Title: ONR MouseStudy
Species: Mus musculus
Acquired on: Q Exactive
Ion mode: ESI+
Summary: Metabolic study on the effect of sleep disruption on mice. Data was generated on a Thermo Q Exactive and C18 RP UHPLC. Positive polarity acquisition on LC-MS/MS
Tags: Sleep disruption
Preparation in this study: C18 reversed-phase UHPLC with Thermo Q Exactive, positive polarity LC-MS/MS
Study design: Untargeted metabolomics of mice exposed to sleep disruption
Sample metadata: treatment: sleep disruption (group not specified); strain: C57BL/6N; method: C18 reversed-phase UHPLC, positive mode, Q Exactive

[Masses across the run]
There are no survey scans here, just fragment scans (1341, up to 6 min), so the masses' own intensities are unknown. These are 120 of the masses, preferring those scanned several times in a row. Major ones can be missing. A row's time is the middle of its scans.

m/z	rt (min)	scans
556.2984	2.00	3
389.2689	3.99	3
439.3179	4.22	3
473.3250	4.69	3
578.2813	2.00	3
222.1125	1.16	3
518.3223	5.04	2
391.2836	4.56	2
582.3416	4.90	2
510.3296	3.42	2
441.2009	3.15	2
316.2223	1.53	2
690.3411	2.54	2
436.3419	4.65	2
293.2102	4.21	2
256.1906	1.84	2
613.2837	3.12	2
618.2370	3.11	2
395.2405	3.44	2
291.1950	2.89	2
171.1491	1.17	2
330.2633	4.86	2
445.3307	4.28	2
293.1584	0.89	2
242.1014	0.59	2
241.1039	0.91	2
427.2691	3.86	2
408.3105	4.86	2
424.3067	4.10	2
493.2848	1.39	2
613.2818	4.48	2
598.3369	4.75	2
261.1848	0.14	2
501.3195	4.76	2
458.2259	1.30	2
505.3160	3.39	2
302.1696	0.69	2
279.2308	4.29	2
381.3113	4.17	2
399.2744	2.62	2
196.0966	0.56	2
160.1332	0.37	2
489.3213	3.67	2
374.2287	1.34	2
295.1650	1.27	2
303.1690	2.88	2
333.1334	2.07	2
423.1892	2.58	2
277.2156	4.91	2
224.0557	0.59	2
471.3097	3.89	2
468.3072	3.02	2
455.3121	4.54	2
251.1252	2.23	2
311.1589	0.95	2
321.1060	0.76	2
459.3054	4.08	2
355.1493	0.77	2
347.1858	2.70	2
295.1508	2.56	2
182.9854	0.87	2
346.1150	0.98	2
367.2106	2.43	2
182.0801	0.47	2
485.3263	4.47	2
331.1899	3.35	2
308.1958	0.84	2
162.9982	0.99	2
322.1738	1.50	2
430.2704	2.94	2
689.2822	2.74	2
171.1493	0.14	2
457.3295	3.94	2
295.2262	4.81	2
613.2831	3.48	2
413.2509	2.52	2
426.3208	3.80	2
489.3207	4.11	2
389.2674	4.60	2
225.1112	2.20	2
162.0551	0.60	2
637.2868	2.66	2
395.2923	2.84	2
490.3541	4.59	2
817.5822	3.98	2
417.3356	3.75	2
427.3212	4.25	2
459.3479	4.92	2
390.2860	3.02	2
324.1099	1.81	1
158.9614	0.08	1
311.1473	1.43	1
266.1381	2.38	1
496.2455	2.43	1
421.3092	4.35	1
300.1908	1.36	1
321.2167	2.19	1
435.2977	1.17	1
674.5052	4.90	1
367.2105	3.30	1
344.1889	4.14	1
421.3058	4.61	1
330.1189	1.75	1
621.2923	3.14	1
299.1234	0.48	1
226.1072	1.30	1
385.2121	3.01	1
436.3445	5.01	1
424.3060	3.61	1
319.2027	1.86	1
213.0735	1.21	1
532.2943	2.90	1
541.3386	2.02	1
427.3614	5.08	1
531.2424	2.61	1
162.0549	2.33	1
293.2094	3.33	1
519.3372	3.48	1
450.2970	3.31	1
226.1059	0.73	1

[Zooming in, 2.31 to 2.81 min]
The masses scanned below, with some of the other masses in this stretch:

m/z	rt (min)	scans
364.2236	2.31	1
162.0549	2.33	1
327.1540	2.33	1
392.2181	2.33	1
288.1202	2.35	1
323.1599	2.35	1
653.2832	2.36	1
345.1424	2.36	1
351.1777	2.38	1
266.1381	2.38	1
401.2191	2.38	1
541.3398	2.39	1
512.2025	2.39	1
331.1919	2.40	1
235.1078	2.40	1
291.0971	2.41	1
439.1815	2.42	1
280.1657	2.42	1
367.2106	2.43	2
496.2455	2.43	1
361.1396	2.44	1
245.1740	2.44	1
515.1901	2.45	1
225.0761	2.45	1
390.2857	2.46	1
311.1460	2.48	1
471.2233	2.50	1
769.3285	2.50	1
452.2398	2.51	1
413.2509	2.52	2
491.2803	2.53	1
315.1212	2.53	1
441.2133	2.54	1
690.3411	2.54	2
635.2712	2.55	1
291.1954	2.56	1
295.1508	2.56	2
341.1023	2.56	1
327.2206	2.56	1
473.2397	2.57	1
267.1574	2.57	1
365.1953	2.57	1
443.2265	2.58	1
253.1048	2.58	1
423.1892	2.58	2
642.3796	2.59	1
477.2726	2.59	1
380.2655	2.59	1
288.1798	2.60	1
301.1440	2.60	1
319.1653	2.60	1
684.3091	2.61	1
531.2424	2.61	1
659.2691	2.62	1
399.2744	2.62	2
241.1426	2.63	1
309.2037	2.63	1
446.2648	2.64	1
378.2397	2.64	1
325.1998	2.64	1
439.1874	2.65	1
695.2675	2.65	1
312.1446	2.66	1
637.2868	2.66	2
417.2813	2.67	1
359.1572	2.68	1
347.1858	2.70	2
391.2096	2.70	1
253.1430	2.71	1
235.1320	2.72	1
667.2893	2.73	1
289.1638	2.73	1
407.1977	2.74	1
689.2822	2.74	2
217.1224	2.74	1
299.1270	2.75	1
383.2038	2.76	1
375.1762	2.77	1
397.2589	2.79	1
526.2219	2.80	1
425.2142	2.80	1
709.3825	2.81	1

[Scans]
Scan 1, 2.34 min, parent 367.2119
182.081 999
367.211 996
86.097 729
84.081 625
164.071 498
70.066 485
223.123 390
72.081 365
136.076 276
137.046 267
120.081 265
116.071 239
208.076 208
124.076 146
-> Low-mass fragments fit 120.081 C8H10N+, 116.071 C5H10NO2+, 86.097 C5H12N+, 84.081 C5H10N+, 72.081 C4H10N+, 70.066 C4H8N+.

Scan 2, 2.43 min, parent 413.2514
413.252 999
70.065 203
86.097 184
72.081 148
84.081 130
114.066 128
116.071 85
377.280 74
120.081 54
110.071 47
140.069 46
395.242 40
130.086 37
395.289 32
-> Precursor loses H2O to 395.242. Low-mass fragments fit 120.081 C8H10N+, 116.071 C5H10NO2+, 86.097 C5H12N+, 84.081 C5H10N+, 72.081 C4H10N+, 70.065 C4H8N+.

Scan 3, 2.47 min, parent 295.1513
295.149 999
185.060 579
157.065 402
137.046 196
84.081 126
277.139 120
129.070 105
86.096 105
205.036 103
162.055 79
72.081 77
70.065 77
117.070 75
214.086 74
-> Precursor loses H2O to 277.139. Low-mass fragments fit 129.070 C10H9+, 117.070 C9H9+, 86.096 C5H12N+, 84.081 C5H10N+, 72.081 C4H10N+, 70.065 C4H8N+.

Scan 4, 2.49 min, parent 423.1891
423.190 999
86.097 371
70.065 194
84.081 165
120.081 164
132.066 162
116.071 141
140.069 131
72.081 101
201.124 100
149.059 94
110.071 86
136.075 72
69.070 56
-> C22H28N2NaO5+; most likely C22H28N2O5 as [M+Na]+. No structure assigned. This ion alone may not settle the call. (p = 0.77).
Annotated peaks: 69.070 = C5H9+; 70.065 = C4H8N+; 72.081 = C4H10N+; 84.081 = C5H10N+; 86.097 = C5H12N+; 116.071 = C5H10NO2+; 120.081 = C8H10N+; 132.066 = C5H10NO3+; 136.075 = C8H10NO+; 140.069 = C5H11NNaO2+; 149.059 = C9H9O2+; 423.190 = C22H28N2NaO5+ precursor

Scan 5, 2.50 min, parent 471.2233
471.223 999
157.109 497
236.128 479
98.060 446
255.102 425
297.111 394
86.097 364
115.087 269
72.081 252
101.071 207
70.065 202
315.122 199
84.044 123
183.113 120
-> Low-mass fragments fit 115.087 C5H11N2O+, 101.071 C4H9N2O+, 86.097 C5H12N+, 84.044 C4H6NO+, 72.081 C4H10N+, 70.065 C4H8N+.

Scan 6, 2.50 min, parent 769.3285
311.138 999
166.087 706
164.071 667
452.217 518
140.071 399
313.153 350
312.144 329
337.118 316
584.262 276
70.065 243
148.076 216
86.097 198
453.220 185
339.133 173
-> Low-mass fragments fit 86.097 C5H12N+, 70.065 C4H8N+.

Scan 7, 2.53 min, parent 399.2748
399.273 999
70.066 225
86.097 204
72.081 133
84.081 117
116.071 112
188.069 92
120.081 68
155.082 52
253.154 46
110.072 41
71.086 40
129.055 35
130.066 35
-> Low-mass fragments fit 130.066 C9H8N+, 120.081 C8H10N+, 116.071 C5H10NO2+, 86.097 C5H12N+, 84.081 C5H10N+, 72.081 C4H10N+, 71.086 C5H11+, 70.066 C4H8N+.

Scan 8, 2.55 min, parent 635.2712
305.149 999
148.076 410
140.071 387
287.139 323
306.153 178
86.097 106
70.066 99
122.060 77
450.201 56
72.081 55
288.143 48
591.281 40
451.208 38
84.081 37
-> C33H39N4O9+; most likely C33H38N4O9 as [M+H]+. No structure assigned. A better scan would help confirm this. (p = 0.84).
Annotated peaks: 70.066 = C4H8N+; 72.081 = C4H10N+; 86.097 = C5H12N+; 122.060 = C7H8NO+; 140.071 = C7H10NO2+; 148.076 = C9H10NO+; 287.139 = C16H19N2O3+; 305.149 = C16H21N2O4+; 450.201 = C25H28N3O5+ (loss of C8H11NO4)

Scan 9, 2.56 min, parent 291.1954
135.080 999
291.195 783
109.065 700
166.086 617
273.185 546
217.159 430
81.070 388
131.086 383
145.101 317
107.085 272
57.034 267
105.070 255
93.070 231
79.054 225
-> Precursor loses H2O to 273.185. Low-mass fragments fit 145.101 C11H13+, 131.086 C10H11+, 107.085 C8H11+, 105.070 C8H9+, 93.070 C7H9+, 81.070 C6H9+, 79.054 C6H7+, 57.034 C3H5O+.

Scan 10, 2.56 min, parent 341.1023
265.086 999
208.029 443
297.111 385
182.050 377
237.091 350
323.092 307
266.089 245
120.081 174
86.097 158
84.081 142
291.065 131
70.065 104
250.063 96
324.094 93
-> Precursor loses H2O to 323.092, CO2 to 297.111. Low-mass fragments fit 120.081 C8H10N+, 86.097 C5H12N+, 84.081 C5H10N+, 70.065 C4H8N+.

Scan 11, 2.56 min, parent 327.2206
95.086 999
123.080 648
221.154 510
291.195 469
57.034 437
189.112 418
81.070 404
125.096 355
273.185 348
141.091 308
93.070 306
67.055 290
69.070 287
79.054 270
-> Low-mass fragments fit 95.086 C7H11+, 93.070 C7H9+, 81.070 C6H9+, 79.054 C6H7+, 69.070 C5H9+, 67.055 C5H7+, 57.034 C3H5O+.

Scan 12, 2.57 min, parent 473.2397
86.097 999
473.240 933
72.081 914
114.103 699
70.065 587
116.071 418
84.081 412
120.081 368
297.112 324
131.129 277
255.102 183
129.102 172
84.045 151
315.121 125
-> C24H33N4O6+; most likely C24H32N4O6 as [M+H]+. No structure assigned. A better scan would help confirm this. (p = 0.87).
Annotated peaks: 70.065 = C4H8N+; 72.081 = C4H10N+; 84.045 = C4H6NO+; 84.081 = C5H10N+; 86.097 = C5H12N+; 114.103 = C5H12N3+; 116.071 = C5H10NO2+; 120.081 = C8H10N+; 129.102 = C6H13N2O+; 131.129 = C5H15N4+; 255.102 = C16H15O3+; 297.112 = C18H17O4+ (loss of C6H16N4O2); 473.240 = C24H33N4O6+ precursor

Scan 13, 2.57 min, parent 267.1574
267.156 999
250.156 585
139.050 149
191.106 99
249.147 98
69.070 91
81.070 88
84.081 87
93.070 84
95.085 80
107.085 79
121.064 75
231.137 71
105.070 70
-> Precursor loses H2O to 249.147, 2 H2O to 231.137. Low-mass fragments fit 107.085 C8H11+, 105.070 C8H9+, 95.085 C7H11+, 93.070 C7H9+, 84.081 C5H10N+, 81.070 C6H9+, 69.070 C5H9+.

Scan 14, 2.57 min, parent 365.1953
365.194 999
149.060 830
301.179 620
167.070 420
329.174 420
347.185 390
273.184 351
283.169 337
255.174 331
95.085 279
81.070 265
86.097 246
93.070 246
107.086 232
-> Precursor loses H2O to 347.185, 2 H2O to 329.174, CH2O2 + H2O to 301.179. Low-mass fragments fit 107.086 C8H11+, 95.085 C7H11+, 93.070 C7H9+, 86.097 C5H12N+, 81.070 C6H9+.

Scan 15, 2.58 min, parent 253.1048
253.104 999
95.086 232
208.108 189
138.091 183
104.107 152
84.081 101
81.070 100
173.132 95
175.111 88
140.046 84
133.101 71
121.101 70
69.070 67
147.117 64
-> Low-mass fragments fit 104.107 C5H14NO+, 95.086 C7H11+, 84.081 C5H10N+, 81.070 C6H9+, 69.070 C5H9+.

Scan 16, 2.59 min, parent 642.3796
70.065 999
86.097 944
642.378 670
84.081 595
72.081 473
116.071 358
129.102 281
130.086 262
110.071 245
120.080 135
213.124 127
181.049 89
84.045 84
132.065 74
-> Best ion formula, uncertain: C29H52N7O9+. A better scan would help confirm this. (p = 0.58).
Annotated peaks: 70.065 = C4H8N+; 72.081 = C4H10N+; 84.045 = C4H6NO+; 84.081 = C5H10N+; 86.097 = C5H12N+; 110.071 = C5H8N3+; 116.071 = C5H10NO2+; 120.080 = C8H10N+; 129.102 = C6H13N2O+; 130.086 = C6H12NO2+; 132.065 = C5H10NO3+; 181.049 = C9H9O4+; 213.124 = C10H17N2O3+; 642.378 = C29H52N7O9+ precursor

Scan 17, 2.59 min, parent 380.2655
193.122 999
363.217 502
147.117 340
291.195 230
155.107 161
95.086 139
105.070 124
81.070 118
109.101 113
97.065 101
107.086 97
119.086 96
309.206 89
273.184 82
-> Best ion formula, uncertain: C18H38NO7+. A better scan would help confirm this. (p = 0.72).
Annotated peaks: 81.070 = C6H9+; 95.086 = C7H11+; 97.065 = C6H9O+; 105.070 = C8H9+; 107.086 = C8H11+; 109.101 = C8H13+; 119.086 = C9H11+; 147.117 = C11H15+; 155.107 = C9H15O2+; 193.122 = C12H17O2+; 291.195 = C18H27O3+; 309.206 = C18H29O4+

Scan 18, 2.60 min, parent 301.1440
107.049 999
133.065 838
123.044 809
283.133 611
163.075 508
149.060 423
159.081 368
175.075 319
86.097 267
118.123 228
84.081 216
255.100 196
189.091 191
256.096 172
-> Precursor loses H2O to 283.133. Low-mass fragments fit 118.123 C6H16NO+, 86.097 C5H12N+, 84.081 C5H10N+.

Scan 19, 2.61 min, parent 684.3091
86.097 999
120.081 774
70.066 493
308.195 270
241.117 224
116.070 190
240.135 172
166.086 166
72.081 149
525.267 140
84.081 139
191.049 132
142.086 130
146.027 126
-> Low-mass fragments fit 120.081 C8H10N+, 116.070 C5H10NO2+, 86.097 C5H12N+, 84.081 C5H10N+, 72.081 C4H10N+, 70.066 C4H8N+.

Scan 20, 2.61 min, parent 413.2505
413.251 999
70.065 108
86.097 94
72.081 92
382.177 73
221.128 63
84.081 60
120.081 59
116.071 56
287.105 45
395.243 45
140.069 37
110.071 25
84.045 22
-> Low-mass fragments fit 120.081 C8H10N+, 116.071 C5H10NO2+, 86.097 C5H12N+, 84.081 C5H10N+, 84.045 C4H6NO+, 72.081 C4H10N+, 70.065 C4H8N+.

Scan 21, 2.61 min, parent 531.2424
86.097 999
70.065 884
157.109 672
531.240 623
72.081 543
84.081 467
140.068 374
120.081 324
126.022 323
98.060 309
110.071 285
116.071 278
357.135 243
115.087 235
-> Low-mass fragments fit 120.081 C8H10N+, 116.071 C5H10NO2+, 115.087 C5H11N2O+, 86.097 C5H12N+, 84.081 C5H10N+, 72.081 C4H10N+, 70.065 C4H8N+.

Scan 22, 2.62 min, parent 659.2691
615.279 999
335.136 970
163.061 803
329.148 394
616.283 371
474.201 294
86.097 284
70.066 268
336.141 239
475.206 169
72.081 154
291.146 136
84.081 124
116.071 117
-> Best ion formula, uncertain: C33H40N4NaO9+. (p = 0.74). Likely class: Tetrapyrroles and derivatives.
Annotated peaks: 70.066 = C4H8N+; 72.081 = C4H10N+; 84.081 = C5H10N+; 86.097 = C5H12N+; 116.071 = C5H10NO2+; 615.279 = C32H40N4NaO7+ (loss of CO2)

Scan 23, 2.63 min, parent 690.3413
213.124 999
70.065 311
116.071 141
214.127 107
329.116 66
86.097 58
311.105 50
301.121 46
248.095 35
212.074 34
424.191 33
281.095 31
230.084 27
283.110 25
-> C30H52N5O11S+; most likely C30H51N5O11S as [M+H]+. No structure assigned. (p = 0.89).
Structure candidates for C30H51N5O11S [M+H]+, most likely first: 0.20 CSCCC(NCC(=O)C(O)C(O)C(O)CO)C(=O)NC(C)C(=O)NC(CC(C)C)C(=O)N1CCCC1C(=O)N1CCCC1C(=O)O (in silico); 0.80 something else
Annotated peaks: 70.065 = C4H8N+; 86.097 = C5H12N+; 116.071 = C5H10NO2+; 213.124 = C10H17N2O3+

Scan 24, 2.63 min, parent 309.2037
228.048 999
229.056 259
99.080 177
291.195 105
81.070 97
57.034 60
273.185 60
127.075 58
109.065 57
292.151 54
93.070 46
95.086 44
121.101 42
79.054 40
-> Best ion formula, uncertain: C18H29O4+. Some main peaks are unassigned, so the spectrum may be mixed.

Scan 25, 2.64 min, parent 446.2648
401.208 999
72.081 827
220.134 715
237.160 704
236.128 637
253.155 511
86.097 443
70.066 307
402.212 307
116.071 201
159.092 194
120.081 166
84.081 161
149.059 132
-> Candidate ion formulas, none certain: C24H36N3O5+, score 0.16. Precursor loses C2H7N to 401.208. Low-mass fragments fit 159.092 C10H11N2+, 120.081 C8H10N+, 116.071 C5H10NO2+, 86.097 C5H12N+, 84.081 C5H10N+, 72.081 C4H10N+, 70.066 C4H8N+.

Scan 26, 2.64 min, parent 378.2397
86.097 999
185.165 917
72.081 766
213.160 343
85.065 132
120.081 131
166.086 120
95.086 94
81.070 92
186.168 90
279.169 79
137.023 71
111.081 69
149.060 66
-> [M+H]+ of C20H31N3O4; a weak lead is Val-Phe-Ile, CCC(C)C(NC(=O)C(Cc1ccccc1)NC(=O)C(N)C(C)C)C(=O)O or something close to it. (p = 0.52). Likely class: Polypeptides.
Annotated peaks: 72.081 = C4H10N+; 81.070 = C6H9+; 85.065 = C5H9O+; 86.097 = C5H12N+; 95.086 = C7H11+; 111.081 = C7H11O+; 120.081 = C8H10N+; 137.023 = C7H5O3+; 149.060 = C9H9O2+; 166.086 = C9H12NO2+; 185.165 = C10H21N2O+ (loss of C10H11NO3); 213.160 = C11H21N2O2+ (loss of C9H11NO2); 279.169 = C15H23N2O3+ (loss of C5H9NO)

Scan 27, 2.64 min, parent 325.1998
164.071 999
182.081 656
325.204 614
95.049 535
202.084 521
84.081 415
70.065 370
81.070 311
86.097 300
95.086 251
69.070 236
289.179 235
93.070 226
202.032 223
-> Precursor loses 2 H2O to 289.179. Low-mass fragments fit 95.086 C7H11+, 93.070 C7H9+, 86.097 C5H12N+, 84.081 C5H10N+, 81.070 C6H9+, 70.065 C4H8N+, 69.070 C5H9+.

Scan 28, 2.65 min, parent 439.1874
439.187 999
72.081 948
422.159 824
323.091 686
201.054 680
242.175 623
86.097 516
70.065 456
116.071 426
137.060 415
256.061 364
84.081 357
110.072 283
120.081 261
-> C24H27N2O6+; most likely C24H26N2O6 as [M+H]+. No structure assigned. A better scan would help confirm this. (p = 0.77).
Annotated peaks: 70.065 = C4H8N+; 72.081 = C4H10N+; 84.081 = C5H10N+; 86.097 = C5H12N+; 116.071 = C5H10NO2+; 120.081 = C8H10N+; 137.060 = C8H9O2+; 201.054 = C12H9O3+; 256.061 = C14H10NO4+ (loss of C10H17NO2); 323.091 = C19H15O5+ (loss of C5H12N2O); 422.159 = C24H24NO6+ (loss of NH3); 439.187 = C24H27N2O6+ precursor

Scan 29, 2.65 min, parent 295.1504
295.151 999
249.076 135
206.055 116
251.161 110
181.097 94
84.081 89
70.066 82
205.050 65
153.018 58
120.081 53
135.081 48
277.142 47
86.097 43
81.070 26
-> Precursor loses CO2 to 251.161. Low-mass fragments fit 86.097 C5H12N+, 84.081 C5H10N+, 81.070 C6H9+, 70.066 C4H8N+.

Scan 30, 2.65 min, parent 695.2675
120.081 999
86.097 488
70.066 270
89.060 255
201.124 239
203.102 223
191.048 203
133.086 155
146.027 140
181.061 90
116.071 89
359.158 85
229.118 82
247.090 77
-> Low-mass fragments fit 120.081 C8H10N+, 116.071 C5H10NO2+, 89.060 C4H9O2+, 86.097 C5H12N+, 70.066 C4H8N+.

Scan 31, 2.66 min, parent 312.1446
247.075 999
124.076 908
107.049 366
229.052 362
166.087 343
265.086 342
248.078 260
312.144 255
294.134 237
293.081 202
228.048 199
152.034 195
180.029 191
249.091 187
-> Likely metal adduct ion. (p = 0.59)

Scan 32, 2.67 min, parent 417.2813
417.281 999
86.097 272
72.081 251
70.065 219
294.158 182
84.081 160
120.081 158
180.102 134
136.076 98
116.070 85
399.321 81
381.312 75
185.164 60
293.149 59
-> Low-mass fragments fit 120.081 C8H10N+, 116.070 C5H10NO2+, 86.097 C5H12N+, 84.081 C5H10N+, 72.081 C4H10N+, 70.065 C4H8N+.

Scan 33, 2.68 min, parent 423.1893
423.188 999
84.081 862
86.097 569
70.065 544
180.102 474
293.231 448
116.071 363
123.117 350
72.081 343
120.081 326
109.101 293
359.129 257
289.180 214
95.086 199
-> Low-mass fragments fit 123.117 C9H15+, 120.081 C8H10N+, 116.071 C5H10NO2+, 109.101 C8H13+, 95.086 C7H11+, 86.097 C5H12N+, 84.081 C5H10N+, 72.081 C4H10N+, 70.065 C4H8N+.

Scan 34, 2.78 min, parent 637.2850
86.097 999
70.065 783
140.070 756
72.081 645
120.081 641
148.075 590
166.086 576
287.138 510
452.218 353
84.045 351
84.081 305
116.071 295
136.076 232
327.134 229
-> C33H41N4O9+; most likely C33H40N4O9 as [M+H]+. No structure assigned. (p = 0.90). Likely class: Tetrapyrroles and derivatives.
Annotated peaks: 70.065 = C4H8N+; 72.081 = C4H10N+; 84.045 = C4H6NO+; 84.081 = C5H10N+; 86.097 = C5H12N+; 116.071 = C5H10NO2+; 120.081 = C8H10N+; 136.076 = C8H10NO+; 140.070 = C7H10NO2+; 148.075 = C9H10NO+; 166.086 = C9H12NO2+; 287.138 = C16H19N2O3+; 327.134 = C18H19N2O4+; 452.218 = C25H30N3O5+ (loss of C8H11NO4)

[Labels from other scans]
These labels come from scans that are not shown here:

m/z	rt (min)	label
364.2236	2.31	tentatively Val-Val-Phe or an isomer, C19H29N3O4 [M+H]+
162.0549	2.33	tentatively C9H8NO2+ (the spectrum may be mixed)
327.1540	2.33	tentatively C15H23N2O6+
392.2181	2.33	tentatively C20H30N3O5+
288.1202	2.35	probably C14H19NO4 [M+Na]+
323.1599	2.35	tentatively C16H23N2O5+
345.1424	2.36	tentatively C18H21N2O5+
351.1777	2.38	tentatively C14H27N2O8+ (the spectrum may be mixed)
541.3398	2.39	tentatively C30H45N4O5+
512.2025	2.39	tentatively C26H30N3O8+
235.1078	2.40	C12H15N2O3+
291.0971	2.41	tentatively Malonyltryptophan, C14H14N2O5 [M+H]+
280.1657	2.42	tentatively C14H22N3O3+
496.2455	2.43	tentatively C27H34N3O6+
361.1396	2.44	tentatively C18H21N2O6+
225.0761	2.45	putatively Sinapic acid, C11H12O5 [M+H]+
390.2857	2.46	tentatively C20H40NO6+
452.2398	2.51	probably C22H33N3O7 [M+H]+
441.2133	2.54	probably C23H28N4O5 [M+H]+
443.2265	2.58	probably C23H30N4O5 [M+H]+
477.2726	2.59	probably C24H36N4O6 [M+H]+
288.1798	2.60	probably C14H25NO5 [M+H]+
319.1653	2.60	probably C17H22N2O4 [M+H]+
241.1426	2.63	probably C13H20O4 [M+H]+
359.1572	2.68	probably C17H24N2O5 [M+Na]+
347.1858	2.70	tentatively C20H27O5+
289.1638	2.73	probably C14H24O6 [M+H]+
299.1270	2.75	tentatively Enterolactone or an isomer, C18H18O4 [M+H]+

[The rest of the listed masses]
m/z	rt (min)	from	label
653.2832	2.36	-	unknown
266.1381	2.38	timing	probably [M+H]+ of the molecule that gives 288.1202 (C14H19NO4)
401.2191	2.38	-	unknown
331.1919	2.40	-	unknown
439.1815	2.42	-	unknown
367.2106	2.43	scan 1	unknown
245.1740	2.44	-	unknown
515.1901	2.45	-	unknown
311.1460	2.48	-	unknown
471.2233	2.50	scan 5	unknown
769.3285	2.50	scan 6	unknown
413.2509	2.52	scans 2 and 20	unknown
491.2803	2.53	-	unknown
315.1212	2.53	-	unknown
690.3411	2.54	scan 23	probably C30H51N5O11S [M+H]+
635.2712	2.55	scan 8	probably C33H38N4O9 [M+H]+
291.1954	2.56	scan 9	unknown
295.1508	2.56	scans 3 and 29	unknown
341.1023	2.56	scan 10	unknown
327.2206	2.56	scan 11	unknown
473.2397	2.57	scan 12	probably C24H32N4O6 [M+H]+
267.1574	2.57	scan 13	unknown
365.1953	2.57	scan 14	unknown
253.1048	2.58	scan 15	unknown
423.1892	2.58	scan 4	probably C22H28N2O5 [M+Na]+
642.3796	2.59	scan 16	tentatively C29H52N7O9+
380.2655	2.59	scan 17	tentatively C18H38NO7+
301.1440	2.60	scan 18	unknown
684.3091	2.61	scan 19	unknown
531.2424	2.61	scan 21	unknown
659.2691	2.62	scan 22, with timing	probably [M+Na]+ of the molecule that gives 637.2868 (C33H40N4O9)
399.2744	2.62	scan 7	unknown
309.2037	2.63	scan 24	tentatively C18H29O4+ (the spectrum may be mixed)
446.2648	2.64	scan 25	unknown
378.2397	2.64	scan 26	tentatively Val-Phe-Ile or an isomer, C20H31N3O4 [M+H]+
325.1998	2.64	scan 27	unknown
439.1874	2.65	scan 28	probably C24H26N2O6 [M+H]+
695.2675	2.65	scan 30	unknown
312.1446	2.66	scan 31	probably a metal adduct ion
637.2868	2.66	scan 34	probably C33H40N4O9 [M+H]+
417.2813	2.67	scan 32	unknown
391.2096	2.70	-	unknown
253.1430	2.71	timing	probably [M+H-2H2O]+ of the molecule that gives 289.1638 (C14H24O6)
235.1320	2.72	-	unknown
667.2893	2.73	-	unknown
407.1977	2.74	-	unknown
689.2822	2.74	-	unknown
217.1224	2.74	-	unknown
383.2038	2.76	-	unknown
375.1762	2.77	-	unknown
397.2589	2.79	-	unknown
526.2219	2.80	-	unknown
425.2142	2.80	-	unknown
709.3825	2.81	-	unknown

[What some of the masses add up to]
- At 2.35 min, 2 masses probably come from one molecule, C14H19NO4: 288.1202 [M+Na]+ and 266.1381 [M+H]+.
- At 2.66 min, 2 masses probably come from one molecule, C33H40N4O9: 637.2868 [M+H]+ and 659.2691 [M+Na]+.
- At 2.73 min, 2 masses probably come from one molecule, C14H24O6: 289.1638 [M+H]+ and 253.1430 [M+H-2H2O]+.